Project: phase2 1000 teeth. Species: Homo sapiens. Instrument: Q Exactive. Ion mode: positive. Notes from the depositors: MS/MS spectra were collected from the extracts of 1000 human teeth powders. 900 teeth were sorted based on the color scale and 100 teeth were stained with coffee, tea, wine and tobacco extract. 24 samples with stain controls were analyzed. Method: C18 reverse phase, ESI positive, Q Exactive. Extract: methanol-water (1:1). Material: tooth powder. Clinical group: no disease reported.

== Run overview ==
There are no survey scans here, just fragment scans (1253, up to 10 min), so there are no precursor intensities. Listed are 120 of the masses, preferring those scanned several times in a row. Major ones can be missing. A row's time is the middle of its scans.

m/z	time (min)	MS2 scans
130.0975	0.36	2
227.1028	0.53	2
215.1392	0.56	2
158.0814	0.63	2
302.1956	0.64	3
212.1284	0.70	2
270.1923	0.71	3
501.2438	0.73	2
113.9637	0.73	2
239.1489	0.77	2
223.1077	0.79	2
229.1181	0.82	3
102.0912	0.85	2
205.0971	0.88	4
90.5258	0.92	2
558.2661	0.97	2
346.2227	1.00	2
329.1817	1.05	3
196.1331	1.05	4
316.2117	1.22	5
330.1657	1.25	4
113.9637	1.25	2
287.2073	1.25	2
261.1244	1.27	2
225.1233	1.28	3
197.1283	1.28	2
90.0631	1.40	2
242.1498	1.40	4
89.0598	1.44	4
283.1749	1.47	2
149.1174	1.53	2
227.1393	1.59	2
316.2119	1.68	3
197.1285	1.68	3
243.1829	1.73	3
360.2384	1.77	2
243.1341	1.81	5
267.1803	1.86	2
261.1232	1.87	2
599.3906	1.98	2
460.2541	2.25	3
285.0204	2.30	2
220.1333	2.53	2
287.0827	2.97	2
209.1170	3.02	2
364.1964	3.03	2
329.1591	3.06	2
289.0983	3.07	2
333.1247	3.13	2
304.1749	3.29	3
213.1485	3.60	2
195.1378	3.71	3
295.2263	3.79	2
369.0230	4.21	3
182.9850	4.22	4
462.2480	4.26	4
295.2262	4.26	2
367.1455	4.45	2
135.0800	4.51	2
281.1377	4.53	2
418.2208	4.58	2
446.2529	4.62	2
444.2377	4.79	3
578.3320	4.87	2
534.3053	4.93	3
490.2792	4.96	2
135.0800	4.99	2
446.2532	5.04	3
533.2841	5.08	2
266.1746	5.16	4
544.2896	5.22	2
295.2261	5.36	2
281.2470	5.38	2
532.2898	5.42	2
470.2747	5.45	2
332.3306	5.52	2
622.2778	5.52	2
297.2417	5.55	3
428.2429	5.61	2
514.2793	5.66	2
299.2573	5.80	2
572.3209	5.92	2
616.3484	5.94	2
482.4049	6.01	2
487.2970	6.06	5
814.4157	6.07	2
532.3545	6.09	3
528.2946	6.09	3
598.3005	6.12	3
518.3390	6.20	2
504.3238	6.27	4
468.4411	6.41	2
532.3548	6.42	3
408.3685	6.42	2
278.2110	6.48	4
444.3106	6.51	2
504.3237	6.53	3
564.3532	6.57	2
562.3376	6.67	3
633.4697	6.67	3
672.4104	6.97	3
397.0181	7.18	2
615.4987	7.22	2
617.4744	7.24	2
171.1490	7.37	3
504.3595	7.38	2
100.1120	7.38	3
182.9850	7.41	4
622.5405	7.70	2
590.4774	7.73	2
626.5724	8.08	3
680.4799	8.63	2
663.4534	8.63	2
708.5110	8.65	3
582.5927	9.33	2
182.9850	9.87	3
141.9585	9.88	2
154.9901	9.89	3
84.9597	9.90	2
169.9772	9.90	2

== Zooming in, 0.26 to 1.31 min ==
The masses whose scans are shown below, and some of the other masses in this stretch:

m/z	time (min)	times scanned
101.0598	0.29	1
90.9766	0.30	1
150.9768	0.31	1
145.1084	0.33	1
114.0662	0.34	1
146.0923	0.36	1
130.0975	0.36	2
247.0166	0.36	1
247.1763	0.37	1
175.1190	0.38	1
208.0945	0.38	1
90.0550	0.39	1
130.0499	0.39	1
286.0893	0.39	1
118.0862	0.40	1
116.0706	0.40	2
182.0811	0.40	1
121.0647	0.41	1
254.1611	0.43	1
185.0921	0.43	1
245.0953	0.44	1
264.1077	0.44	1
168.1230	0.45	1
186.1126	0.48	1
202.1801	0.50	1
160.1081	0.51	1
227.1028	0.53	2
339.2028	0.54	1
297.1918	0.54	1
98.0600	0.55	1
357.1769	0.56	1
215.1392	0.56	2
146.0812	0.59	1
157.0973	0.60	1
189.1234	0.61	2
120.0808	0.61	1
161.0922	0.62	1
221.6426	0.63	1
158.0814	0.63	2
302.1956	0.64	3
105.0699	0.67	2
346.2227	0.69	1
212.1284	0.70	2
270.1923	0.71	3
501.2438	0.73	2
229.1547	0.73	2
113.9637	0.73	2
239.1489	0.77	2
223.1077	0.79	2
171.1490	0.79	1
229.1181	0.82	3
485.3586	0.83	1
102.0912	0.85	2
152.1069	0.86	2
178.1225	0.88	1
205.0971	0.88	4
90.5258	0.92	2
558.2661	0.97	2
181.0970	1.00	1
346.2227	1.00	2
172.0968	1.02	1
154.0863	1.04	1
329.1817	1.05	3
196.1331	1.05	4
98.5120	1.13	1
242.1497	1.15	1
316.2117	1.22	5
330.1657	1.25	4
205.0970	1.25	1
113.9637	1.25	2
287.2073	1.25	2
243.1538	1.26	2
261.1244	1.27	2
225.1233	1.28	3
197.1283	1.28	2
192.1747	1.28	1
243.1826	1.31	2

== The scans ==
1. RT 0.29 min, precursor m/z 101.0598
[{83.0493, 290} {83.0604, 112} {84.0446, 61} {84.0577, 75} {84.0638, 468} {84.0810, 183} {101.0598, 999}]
Losses from the precursor: H2O to 83.0493. Small ions: 83.0493 C5H7O+.

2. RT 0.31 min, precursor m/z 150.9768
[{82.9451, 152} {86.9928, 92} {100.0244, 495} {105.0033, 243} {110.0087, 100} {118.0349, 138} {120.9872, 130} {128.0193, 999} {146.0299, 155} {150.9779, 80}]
No annotation.

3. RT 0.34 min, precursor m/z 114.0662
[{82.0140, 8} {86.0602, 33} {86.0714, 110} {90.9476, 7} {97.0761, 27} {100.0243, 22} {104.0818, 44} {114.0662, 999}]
Ion formula C4H8N3O+; adduct and structure open.

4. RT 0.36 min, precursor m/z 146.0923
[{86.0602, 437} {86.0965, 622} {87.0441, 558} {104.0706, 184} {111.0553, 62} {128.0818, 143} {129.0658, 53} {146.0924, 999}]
Ion formula C5H12N3O2+; adduct and structure open.
Peak formulas, by exact mass: 86.0602 = C4H8NO+ loss of CH4N2O | 87.0441 = C4H7O2+ loss of CH5N3 | 104.0706 = C4H10NO2+ loss of CH2N2 | 111.0553 = C5H7N2O+ loss of H2O + NH3 | 128.0818 = C5H10N3O+ loss of H2O | 129.0658 = C5H9N2O2+ loss of NH3 | 146.0924 = C5H12N3O2+ (precursor)

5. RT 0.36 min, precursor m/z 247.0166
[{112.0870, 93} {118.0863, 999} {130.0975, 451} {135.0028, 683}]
No annotation.

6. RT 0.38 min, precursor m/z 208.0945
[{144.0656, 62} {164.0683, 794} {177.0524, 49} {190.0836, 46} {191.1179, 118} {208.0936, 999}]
Likely formula C9H15NO3 ([M+Na]+, ion C9H15NNaO3+).
Peak formulas, by exact mass: 144.0656 = C6H10NO3+ loss of C3H5Na | 164.0683 = C7H11NNaO2+ loss of C2H4O | 177.0524 = C8H10NaO3+ loss of CH5N | 190.0836 = C9H13NNaO2+ loss of H2O | 208.0936 = C9H15NNaO3+ (precursor)

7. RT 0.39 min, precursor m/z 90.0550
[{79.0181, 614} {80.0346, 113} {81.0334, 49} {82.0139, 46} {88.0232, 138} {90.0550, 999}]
Tentative composition C3H8NO2+.

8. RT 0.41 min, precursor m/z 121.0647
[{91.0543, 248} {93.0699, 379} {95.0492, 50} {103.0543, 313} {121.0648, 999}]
Ion formula C8H9O+; adduct and structure open.
Peak formulas, by exact mass: 91.0543 = C7H7+ loss of CH2O | 93.0699 = C7H9+ loss of CO | 95.0492 = C6H7O+ loss of C2H2 | 103.0543 = C8H7+ loss of H2O | 121.0648 = C8H9O+ (precursor)

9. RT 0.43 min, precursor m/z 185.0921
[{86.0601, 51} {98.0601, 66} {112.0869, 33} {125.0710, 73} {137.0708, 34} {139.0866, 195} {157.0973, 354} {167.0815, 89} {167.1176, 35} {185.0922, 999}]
Ion formula C8H13N2O3+; adduct and structure open.
Peak formulas, by exact mass: 86.0601 = C4H8NO+ loss of C4H5NO2 | 98.0601 = C5H8NO+ loss of C3H5NO2 | 125.0710 = C6H9N2O+ loss of C2H4O2 | 137.0708 = C7H9N2O+ loss of CH4O2 | 139.0866 = C7H11N2O+ loss of CH2O2 | 157.0973 = C7H13N2O2+ loss of CO | 167.0815 = C8H11N2O2+ loss of H2O | 185.0922 = C8H13N2O3+ (precursor)

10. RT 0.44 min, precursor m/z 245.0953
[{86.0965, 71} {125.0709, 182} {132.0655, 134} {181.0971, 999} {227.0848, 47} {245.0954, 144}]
Likely formula C10H16N2O3S ([M+H]+, ion C10H17N2O3S+). Likely class: Carboxylic acids and derivatives.
Peak formulas, by exact mass: 86.0965 = C5H12N+ loss of C5H5NO3S | 125.0709 = C6H9N2O+ loss of C4H8O2S | 132.0655 = C5H10NO3+ loss of C5H7NS | 181.0971 = C9H13N2O2+ loss of CH4OS | 227.0848 = C10H15N2O2S+ loss of H2O | 245.0954 = C10H17N2O3S+ (precursor)
Structure candidates for C10H16N2O3S [M+H]+, most likely first: Cyclo(L-Pro-OMet), C[S+]([O-])CCC1NC(=O)C2CCCN2C1=O (0.50) | something else (0.50)

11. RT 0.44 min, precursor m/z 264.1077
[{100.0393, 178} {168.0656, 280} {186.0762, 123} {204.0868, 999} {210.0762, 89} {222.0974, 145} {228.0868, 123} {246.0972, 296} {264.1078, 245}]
Ion formula C10H18NO7+; adduct and structure open.
Peak formulas, by exact mass: 100.0393 = C4H6NO2+ loss of C6H12O5 | 168.0656 = C8H10NO3+ | 186.0762 = C8H12NO4+ loss of C2H6O3 | 204.0868 = C8H14NO5+ loss of C2H4O2 | 210.0762 = C10H12NO4+ loss of 3 H2O | 222.0974 = C8H16NO6+ loss of C2H2O | 228.0868 = C10H14NO5+ loss of 2 H2O | 246.0972 = C10H16NO6+ loss of H2O | 264.1078 = C10H18NO7+ (precursor)

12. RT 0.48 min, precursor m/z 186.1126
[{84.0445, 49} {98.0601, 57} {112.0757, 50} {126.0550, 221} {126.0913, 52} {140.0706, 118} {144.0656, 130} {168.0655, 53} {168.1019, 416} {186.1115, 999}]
Ion formula C9H16NO3+; adduct and structure open.
Peak formulas, by exact mass: 84.0445 = C4H6NO+ loss of C5H10O2 | 98.0601 = C5H8NO+ loss of C4H8O2 | 112.0757 = C6H10NO+ loss of C3H6O2 | 126.0550 = C6H8NO2+ loss of C3H8O | 126.0913 = C7H12NO+ loss of C2H4O2 | 140.0706 = C7H10NO2+ loss of C2H6O | 144.0656 = C6H10NO3+ loss of C3H6 | 168.1019 = C9H14NO2+ loss of H2O | 186.1115 = C9H16NO3+ (precursor)

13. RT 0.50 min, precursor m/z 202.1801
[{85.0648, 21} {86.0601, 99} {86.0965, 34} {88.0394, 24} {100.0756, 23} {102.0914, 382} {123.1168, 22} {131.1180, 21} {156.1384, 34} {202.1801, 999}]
Tentatively 4-Hydroxy-1-(2-hydroxyethyl)-2,2,6,6-tetramethylpiperidine, CC1(C)CC(O)CC(C)(C)N1CCO (C11H23NO2, [M+H]+).
Peak formulas, by exact mass: 85.0648 = C5H9O+ loss of C6H15NO | 86.0601 = C4H8NO+ loss of C7H16O | 86.0965 = C5H12N+ loss of C6H12O2 | 88.0394 = C3H6NO2+ loss of C8H18 | 100.0756 = C5H10NO+ loss of C6H14O | 102.0914 = C5H12NO+ loss of C6H12O | 123.1168 = C9H15+ | 156.1384 = C9H18NO+ loss of C2H6O | 202.1801 = C11H24NO2+ (precursor)
Structure candidates for C11H23NO2 [M+H]+, most likely first: 4-Hydroxy-1-(2-hydroxyethyl)-2,2,6,6-tetramethylpiperidine, CC1(C)CC(O)CC(C)(C)N1CCO (0.52) | 1-ethoxy-2,2,6,6-tetramethylpiperidin-4-ol, CCON1C(C)(C)CC(O)CC1(C)C (0.09) | something else (0.39)

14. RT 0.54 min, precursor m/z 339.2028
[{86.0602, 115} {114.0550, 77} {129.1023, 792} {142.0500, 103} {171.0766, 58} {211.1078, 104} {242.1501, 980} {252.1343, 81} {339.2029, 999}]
Likely formula C16H26N4O4 ([M+H]+, ion C16H27N4O4+).
Peak formulas, by exact mass: 86.0602 = C4H8NO+ | 114.0550 = C5H8NO2+ | 129.1023 = C6H13N2O+ | 142.0500 = C6H8NO3+ loss of C10H19N3O | 171.0766 = C7H11N2O3+ loss of C9H16N2O | 211.1078 = C10H15N2O3+ loss of C6H12N2O | 242.1501 = C11H20N3O3+ loss of C5H7NO | 252.1343 = C12H18N3O3+ loss of C4H9NO | 339.2029 = C16H27N4O4+ (precursor)

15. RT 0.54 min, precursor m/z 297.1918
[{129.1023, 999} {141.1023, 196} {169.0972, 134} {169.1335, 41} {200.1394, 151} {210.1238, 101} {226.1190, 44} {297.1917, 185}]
Tentative composition C14H25N4O3+.
Peak formulas, by exact mass: 129.1023 = C6H13N2O+ loss of C8H12N2O2 | 141.1023 = C7H13N2O+ loss of C7H12N2O2 | 169.0972 = C8H13N2O2+ loss of C6H12N2O | 169.1335 = C9H17N2O+ loss of C5H8N2O2 | 200.1394 = C9H18N3O2+ loss of C5H7NO | 210.1238 = C10H16N3O2+ loss of C4H9NO | 226.1190 = C10H16N3O3+ loss of C4H9N | 297.1917 = C14H25N4O3+ (precursor)
Structure candidates for C14H24N4O3 [M+H]+, most likely first: CC1NC(=O)C(CCCCN)NC(=O)C2CCCN2C1=O (0.09) | CC1NC(=O)C2CCCN2C(=O)C(CCCN)N(C)C1=O (in silico) (0.05) | CC1NC(=O)C2CCCN2C(=O)C(CCCCN)NC1=O (in silico) (0.04) | something else (0.82)

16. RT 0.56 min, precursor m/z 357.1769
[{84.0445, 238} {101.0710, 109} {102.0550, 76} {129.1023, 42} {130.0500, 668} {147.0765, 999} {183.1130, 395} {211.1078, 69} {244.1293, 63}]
Likely formula C15H24N4O6 ([M+H]+, ion C15H25N4O6+).
Peak formulas, by exact mass: 84.0445 = C4H6NO+ | 101.0710 = C4H9N2O+ | 102.0550 = C4H8NO2+ | 129.1023 = C6H13N2O+ | 130.0500 = C5H8NO3+ | 147.0765 = C5H11N2O3+ | 183.1130 = C9H15N2O2+ loss of C6H10N2O4 | 211.1078 = C10H15N2O3+ loss of C5H10N2O3 | 244.1293 = C10H18N3O4+ loss of C5H7NO2
Structure candidates, most likely first: CC(C)C(NC(=O)C1CCC(=O)N1)C(=O)NC(CCC(N)=O)C(=O)O as [M+H]+ (in silico) (0.15) | Glu-Val-Gln, CC(C)C(NC(=O)C(N)CCC(=O)O)C(=O)NC(CCC(N)=O)C(=O)O as [M+H-H2O]+ (0.08) | something else (0.77)

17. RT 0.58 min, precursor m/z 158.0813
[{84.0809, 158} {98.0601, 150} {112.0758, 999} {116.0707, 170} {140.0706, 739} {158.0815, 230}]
Likely formula C7H11NO3 ([M+H]+, ion C7H12NO3+).
Peak formulas, by exact mass: 84.0809 = C5H10N+ loss of C2H2O3 | 98.0601 = C5H8NO+ loss of C2H4O2 | 112.0758 = C6H10NO+ loss of CH2O2 | 116.0707 = C5H10NO2+ loss of C2H2O | 140.0706 = C7H10NO2+ loss of H2O | 158.0815 = C7H12NO3+ (precursor)
Structure candidates for C7H11NO3 [M+H]+, most likely first: N-acetylproline, CC(=O)N1CCCC1C(=O)O (0.19) | something else (0.81)

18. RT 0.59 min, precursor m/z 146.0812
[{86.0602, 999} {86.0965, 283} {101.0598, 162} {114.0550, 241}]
Likely formula C6H11NO3 ([M+H]+, ion C6H12NO3+).
Peak formulas, by exact mass: 86.0602 = C4H8NO+ loss of C2H4O2 | 101.0598 = C5H9O2+ loss of CH3NO | 114.0550 = C5H8NO2+ loss of CH4O

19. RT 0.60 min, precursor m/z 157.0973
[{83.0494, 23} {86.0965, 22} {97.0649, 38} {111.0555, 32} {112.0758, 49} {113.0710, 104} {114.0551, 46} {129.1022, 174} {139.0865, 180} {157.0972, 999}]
Ion formula C7H13N2O2+; adduct and structure open.
Peak formulas, by exact mass: 83.0494 = C5H7O+ loss of C2H6N2O | 86.0965 = C5H12N+ loss of C2HNO2 | 97.0649 = C6H9O+ loss of CH4N2O | 111.0555 = C5H7N2O+ loss of C2H6O | 112.0758 = C6H10NO+ loss of CH3NO | 113.0710 = C5H9N2O+ loss of C2H4O | 114.0551 = C5H8NO2+ loss of C2H5N | 129.1022 = C6H13N2O+ loss of CO | 139.0865 = C7H11N2O+ loss of H2O | 157.0972 = C7H13N2O2+ (precursor)

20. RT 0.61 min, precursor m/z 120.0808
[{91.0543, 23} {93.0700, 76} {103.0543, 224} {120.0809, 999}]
Ion formula C8H10N+; adduct and structure open.
Peak formulas, by exact mass: 91.0543 = C7H7+ loss of CH3N | 93.0700 = C7H9+ loss of HCN | 103.0543 = C8H7+ loss of NH3 | 120.0809 = C8H10N+ (precursor)

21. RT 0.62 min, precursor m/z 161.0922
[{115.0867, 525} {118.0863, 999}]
Likely N-carbamoyl-valine, CC(C)C(NC(N)=O)C(=O)O (C6H12N2O3, [M+H]+).
Peak formulas, by exact mass: 115.0867 = C5H11N2O+ loss of CH2O2 | 118.0863 = C5H12NO2+ loss of HNCO
Structure candidates for C6H12N2O3 [M+H]+, most likely first: N-carbamoyl-valine, CC(C)C(NC(N)=O)C(=O)O (0.79) | something else (0.21)

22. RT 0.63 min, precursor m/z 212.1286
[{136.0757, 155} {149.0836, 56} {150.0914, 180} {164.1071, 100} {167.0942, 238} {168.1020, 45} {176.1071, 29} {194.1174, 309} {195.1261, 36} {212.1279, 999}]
Ion formula C11H18NO3+; adduct and structure open.
Peak formulas, by exact mass: 136.0757 = C8H10NO+ loss of C3H8O2 | 149.0836 = C9H11NO+• | 150.0914 = C9H12NO+ loss of C2H6O2 | 164.1071 = C10H14NO+ loss of CH4O2 | 167.0942 = C9H13NO2+• | 168.1020 = C9H14NO2+ loss of C2H4O | 176.1071 = C11H14NO+ loss of 2 H2O | 194.1174 = C11H16NO2+ loss of H2O | 195.1261 = C11H17NO2+• | 212.1279 = C11H18NO3+ (precursor)

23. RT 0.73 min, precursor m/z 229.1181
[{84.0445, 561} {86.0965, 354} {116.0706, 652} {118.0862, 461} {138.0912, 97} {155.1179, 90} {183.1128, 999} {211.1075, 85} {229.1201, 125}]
C10H16N2O4, [M+H]+: Pyroglutamylvaline or an isomer (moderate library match). CC(C)C(NC(=O)C1CCC(=O)N1)C(=O)O.
Peak formulas, by exact mass: 84.0445 = C4H6NO+ loss of C6H11NO3 | 86.0965 = C5H12N+ loss of C5H5NO4 | 116.0706 = C5H10NO2+ loss of C5H7NO2 | 118.0862 = C5H12NO2+ loss of C5H5NO2 | 138.0912 = C8H12NO+ loss of C2H5NO3 | 155.1179 = C8H15N2O+ loss of C2H2O3 | 183.1128 = C9H15N2O2+ loss of CH2O2 | 211.1075 = C10H15N2O3+ loss of H2O | 229.1201 = C10H17N2O4+ (precursor)

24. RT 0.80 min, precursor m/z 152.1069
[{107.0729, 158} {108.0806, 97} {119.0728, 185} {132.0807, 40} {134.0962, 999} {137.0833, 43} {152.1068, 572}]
Likely formula C9H13NO ([M+H]+, ion C9H14NO+).
Peak formulas, by exact mass: 107.0729 = C7H9N+• | 108.0806 = C7H10N+ loss of C2H4O | 119.0728 = C8H9N+• | 134.0962 = C9H12N+ loss of H2O | 152.1068 = C9H14NO+ (precursor)

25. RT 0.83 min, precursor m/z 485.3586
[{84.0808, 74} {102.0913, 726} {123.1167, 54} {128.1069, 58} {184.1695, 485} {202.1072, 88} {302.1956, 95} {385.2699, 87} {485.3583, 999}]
Likely formula C26H48N2O6 ([M+H]+, ion C26H49N2O6+). Likely class: Piperidines.
Peak formulas, by exact mass: 84.0808 = C5H10N+ | 102.0913 = C5H12NO+ | 123.1167 = C9H15+ | 128.1069 = C7H14NO+ | 184.1695 = C11H22NO+ | 202.1072 = C9H16NO4+ | 302.1956 = C15H28NO5+ loss of C11H21NO | 385.2699 = C20H37N2O5+ loss of C6H12O | 485.3583 = C26H49N2O6+ (precursor)
Structure candidates for C26H48N2O6 [M+H]+, most likely first: CC1(C)CC(OC(=O)CCC(=O)OC2CC(C)(C)N(CCO)C(C)(C)C2)CC(C)(C)N1CCO (0.49) | CCON1C(C)(C)CC(OC(=O)CCC(=O)OC2CC(C)(C)N(OCC)C(C)(C)C2)CC1(C)C (0.05) | something else (0.46)

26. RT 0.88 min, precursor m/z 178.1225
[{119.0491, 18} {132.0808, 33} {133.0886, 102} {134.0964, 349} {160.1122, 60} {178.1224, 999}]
Ion formula C11H16NO+; adduct and structure open.
Peak formulas, by exact mass: 119.0491 = C8H7O+ loss of C3H9N | 132.0808 = C9H10N+ loss of C2H6O | 134.0964 = C9H12N+ loss of C2H4O | 160.1122 = C11H14N+ loss of H2O | 178.1224 = C11H16NO+ (precursor)

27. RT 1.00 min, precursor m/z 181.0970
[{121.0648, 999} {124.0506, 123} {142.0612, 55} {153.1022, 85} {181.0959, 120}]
Ion formula C9H13N2O2+; adduct and structure open.
Peak formulas, by exact mass: 121.0648 = C8H9O+ loss of CH4N2O | 153.1022 = C8H13N2O+ loss of CO | 181.0959 = C9H13N2O2+ (precursor)

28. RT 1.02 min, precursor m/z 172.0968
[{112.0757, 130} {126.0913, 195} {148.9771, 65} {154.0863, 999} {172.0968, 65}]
Likely formula C8H13NO3 ([M+H]+, ion C8H14NO3+).
Peak formulas, by exact mass: 112.0757 = C6H10NO+ loss of C2H4O2 | 126.0913 = C7H12NO+ loss of CH2O2 | 154.0863 = C8H12NO2+ loss of H2O | 172.0968 = C8H14NO3+ (precursor)

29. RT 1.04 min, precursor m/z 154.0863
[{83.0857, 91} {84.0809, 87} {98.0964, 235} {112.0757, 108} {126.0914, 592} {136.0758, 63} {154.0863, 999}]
Appears at about the same time as scan 28, and the two masses fit one molecule, C8H13NO3, as [M+H]+ there and [M+H-H2O]+ here. The ion is then C8H12NO2+.
Peak formulas, by exact mass: 84.0809 = C5H10N+ loss of C3H2O2 | 98.0964 = C6H12N+ loss of C2O2 | 112.0757 = C6H10NO+ loss of C2H2O | 126.0914 = C7H12NO+ loss of CO | 136.0758 = C8H10NO+ loss of H2O | 154.0863 = C8H12NO2+ (precursor)

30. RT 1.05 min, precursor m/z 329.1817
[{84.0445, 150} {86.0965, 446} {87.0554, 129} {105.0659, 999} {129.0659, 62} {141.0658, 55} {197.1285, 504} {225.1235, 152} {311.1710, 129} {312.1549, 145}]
Likely formula C14H24N4O5 ([M+H]+, ion C14H25N4O5+).
Peak formulas, by exact mass: 84.0445 = C4H6NO+ | 86.0965 = C5H12N+ | 87.0554 = C3H7N2O+ | 105.0659 = C3H9N2O2+ | 129.0659 = C5H9N2O2+ | 141.0658 = C6H9N2O2+ loss of C8H16N2O3 | 197.1285 = C10H17N2O2+ loss of C4H8N2O3 | 225.1235 = C11H17N2O3+ loss of C3H8N2O2 | 311.1710 = C14H23N4O4+ loss of H2O | 312.1549 = C14H22N3O5+ loss of NH3
Structure candidates for C14H24N4O5 [M+H]+, most likely first: CC(C)CC(NC(=O)C1CCC(=O)N1)C(=O)NC(CO)C(N)=O (in silico) (0.19) | something else (0.81)

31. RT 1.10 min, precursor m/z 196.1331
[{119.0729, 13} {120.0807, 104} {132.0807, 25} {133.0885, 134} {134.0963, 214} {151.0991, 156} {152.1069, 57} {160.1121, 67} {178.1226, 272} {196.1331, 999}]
C11H17NO2, seen as [M+H]+. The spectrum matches 2,2'-[(4-Methylphenyl)imino]diethanol, Cc1ccc(N(CCO)CCO)cc1 (MSI level 2). Stereochemistry is not determined.
Peak formulas, by exact mass: 120.0807 = C8H10N+ loss of C3H8O2 | 132.0807 = C9H10N+ | 134.0963 = C9H12N+ loss of C2H6O2 | 151.0991 = C9H13NO+• | 152.1069 = C9H14NO+ loss of C2H4O | 160.1121 = C11H14N+ loss of 2 H2O | 178.1226 = C11H16NO+ loss of H2O | 196.1331 = C11H18NO2+ (precursor)

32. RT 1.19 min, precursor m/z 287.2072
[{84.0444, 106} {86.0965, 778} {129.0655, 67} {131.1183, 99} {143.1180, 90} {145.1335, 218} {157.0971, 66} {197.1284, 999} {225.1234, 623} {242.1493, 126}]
Formula only (level 4): C13H26N4O3, [M+H]+.
Peak formulas, by exact mass: 84.0444 = C4H6NO+ | 86.0965 = C5H12N+ | 129.0655 = C5H9N2O2+ loss of C8H18N2O | 131.1183 = C6H15N2O+ loss of C7H12N2O2 | 143.1180 = C7H15N2O+ loss of C6H12N2O2 | 145.1335 = C7H17N2O+ loss of C6H10N2O2 | 157.0971 = C7H13N2O2+ loss of C6H14N2O | 197.1284 = C10H17N2O2+ loss of C3H10N2O | 242.1493 = C11H20N3O3+ loss of C2H7N

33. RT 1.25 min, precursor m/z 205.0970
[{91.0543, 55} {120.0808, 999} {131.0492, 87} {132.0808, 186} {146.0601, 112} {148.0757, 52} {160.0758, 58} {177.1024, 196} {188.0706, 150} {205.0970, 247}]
[M+H]+ of C11H12N2O2; a weak lead is O=C1CNC(=O)C(Cc2ccccc2)N1 or something close to it. Likely class: Carboxylic acids and derivatives.
Peak formulas, by exact mass: 91.0543 = C7H7+ loss of C4H6N2O2 | 120.0808 = C8H10N+ loss of C3H3NO2 | 131.0492 = C9H7O+ loss of C2H6N2O | 132.0808 = C9H10N+ loss of C2H3NO2 | 146.0601 = C9H8NO+ loss of C2H5NO | 148.0757 = C9H10NO+ loss of C2H3NO | 160.0758 = C10H10NO+ loss of CH3NO | 177.1024 = C10H13N2O+ loss of CO | 188.0706 = C11H10NO2+ loss of NH3 | 205.0970 = C11H13N2O2+ (precursor)

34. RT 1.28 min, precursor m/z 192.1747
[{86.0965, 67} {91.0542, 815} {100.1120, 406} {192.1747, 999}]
[M]+ of C13H22N; a weak lead is Benzyl-triethylammonium, CC[N+](CC)(CC)Cc1ccccc1 or something close to it.
Peak formulas, by exact mass: 86.0965 = C5H12N+ loss of C8H10 | 91.0542 = C7H7+ loss of C6H15N | 100.1120 = C6H14N+ loss of C7H8 | 192.1747 = C13H22N+ (precursor)
Structure candidates for C13H22N [M]+, most likely first: Benzyl-triethylammonium, CC[N+](CC)(CC)Cc1ccccc1 (0.47) | something else (0.53)

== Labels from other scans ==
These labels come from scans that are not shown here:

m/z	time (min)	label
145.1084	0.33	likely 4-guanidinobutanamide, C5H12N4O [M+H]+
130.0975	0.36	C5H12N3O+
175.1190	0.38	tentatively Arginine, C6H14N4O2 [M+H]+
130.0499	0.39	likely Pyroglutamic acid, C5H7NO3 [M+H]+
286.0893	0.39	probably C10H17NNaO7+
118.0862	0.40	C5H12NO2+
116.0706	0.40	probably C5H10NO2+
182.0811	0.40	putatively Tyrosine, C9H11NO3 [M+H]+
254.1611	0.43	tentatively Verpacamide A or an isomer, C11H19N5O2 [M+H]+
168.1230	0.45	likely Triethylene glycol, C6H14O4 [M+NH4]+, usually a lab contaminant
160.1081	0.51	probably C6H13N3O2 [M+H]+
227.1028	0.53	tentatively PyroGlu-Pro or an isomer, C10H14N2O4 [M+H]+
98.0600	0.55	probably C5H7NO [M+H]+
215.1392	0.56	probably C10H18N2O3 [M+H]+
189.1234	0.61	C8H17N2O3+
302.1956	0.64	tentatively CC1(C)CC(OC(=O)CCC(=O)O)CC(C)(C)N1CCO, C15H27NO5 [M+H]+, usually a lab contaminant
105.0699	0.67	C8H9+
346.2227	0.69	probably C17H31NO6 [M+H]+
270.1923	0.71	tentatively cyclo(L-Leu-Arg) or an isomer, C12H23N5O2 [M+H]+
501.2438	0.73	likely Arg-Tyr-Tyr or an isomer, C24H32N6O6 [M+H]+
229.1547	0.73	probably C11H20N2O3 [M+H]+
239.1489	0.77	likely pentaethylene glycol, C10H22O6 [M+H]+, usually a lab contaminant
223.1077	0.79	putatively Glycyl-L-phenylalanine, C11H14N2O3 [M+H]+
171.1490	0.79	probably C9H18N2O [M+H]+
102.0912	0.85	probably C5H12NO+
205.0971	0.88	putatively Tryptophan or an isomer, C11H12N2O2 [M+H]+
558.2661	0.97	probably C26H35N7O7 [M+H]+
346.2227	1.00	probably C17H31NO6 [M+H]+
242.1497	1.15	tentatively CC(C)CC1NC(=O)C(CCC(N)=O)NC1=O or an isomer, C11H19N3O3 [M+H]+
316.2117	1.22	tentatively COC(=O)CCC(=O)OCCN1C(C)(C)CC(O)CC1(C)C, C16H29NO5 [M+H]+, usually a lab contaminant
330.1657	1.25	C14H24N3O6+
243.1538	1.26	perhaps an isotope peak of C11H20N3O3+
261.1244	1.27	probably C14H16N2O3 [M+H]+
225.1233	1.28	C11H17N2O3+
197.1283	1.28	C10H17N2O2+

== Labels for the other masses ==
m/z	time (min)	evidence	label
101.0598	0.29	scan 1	not assigned
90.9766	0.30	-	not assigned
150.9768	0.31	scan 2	not assigned
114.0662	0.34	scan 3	probably C4H8N3O+
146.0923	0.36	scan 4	C5H12N3O2+
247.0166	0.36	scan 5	not assigned
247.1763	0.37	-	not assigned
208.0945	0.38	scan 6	probably C9H15NO3 [M+Na]+
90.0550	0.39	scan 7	tentatively C3H8NO2+
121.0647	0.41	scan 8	C8H9O+
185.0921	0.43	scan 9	C8H13N2O3+
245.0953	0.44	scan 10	probably C10H16N2O3S [M+H]+
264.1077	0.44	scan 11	C10H18NO7+
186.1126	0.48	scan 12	C9H16NO3+
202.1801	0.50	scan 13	tentatively 4-Hydroxy-1-(2-hydroxyethyl)-2,2,6,6-tetramethylpiperidine, C11H23NO2 [M+H]+, usually a lab contaminant
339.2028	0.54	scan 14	probably C16H26N4O4 [M+H]+
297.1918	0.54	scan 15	tentatively C14H25N4O3+
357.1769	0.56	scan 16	probably C15H24N4O6 [M+H]+
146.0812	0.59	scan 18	probably C6H11NO3 [M+H]+
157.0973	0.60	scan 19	C7H13N2O2+
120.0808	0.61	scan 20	C8H10N+
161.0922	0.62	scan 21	likely N-carbamoyl-valine, C6H12N2O3 [M+H]+
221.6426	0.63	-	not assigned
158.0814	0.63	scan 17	probably C7H11NO3 [M+H]+
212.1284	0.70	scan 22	C11H18NO3+
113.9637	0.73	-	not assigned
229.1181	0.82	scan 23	tentatively Pyroglutamylvaline or an isomer, C10H16N2O4 [M+H]+
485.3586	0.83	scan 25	probably C26H48N2O6 [M+H]+
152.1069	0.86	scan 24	probably C9H13NO [M+H]+
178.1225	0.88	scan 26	C11H16NO+
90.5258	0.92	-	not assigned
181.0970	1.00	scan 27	C9H13N2O2+
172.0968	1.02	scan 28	probably C8H13NO3 [M+H]+
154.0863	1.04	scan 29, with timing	probably [M+H-H2O]+ of the molecule that gives 172.0968 (C8H13NO3)
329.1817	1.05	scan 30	probably C14H24N4O5 [M+H]+
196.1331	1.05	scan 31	putatively 2,2'-[(4-Methylphenyl)imino]diethanol, C11H17NO2 [M+H]+, usually a lab contaminant
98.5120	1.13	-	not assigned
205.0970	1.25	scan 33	tentatively O=C1CNC(=O)C(Cc2ccccc2)N1 or an isomer, C11H12N2O2 [M+H]+
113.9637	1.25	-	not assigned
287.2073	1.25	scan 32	probably C13H26N4O3 [M+H]+
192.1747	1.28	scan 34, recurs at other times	tentatively Benzyl-triethylammonium or an isomer, C13H22N [M]+, usually a lab contaminant (perhaps background, or a peak's tail)
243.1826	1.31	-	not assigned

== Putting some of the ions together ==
- At 1.02 min, 2 masses probably come from one molecule, C8H13NO3: 172.0968 [M+H]+ and 154.0863 [M+H-H2O]+.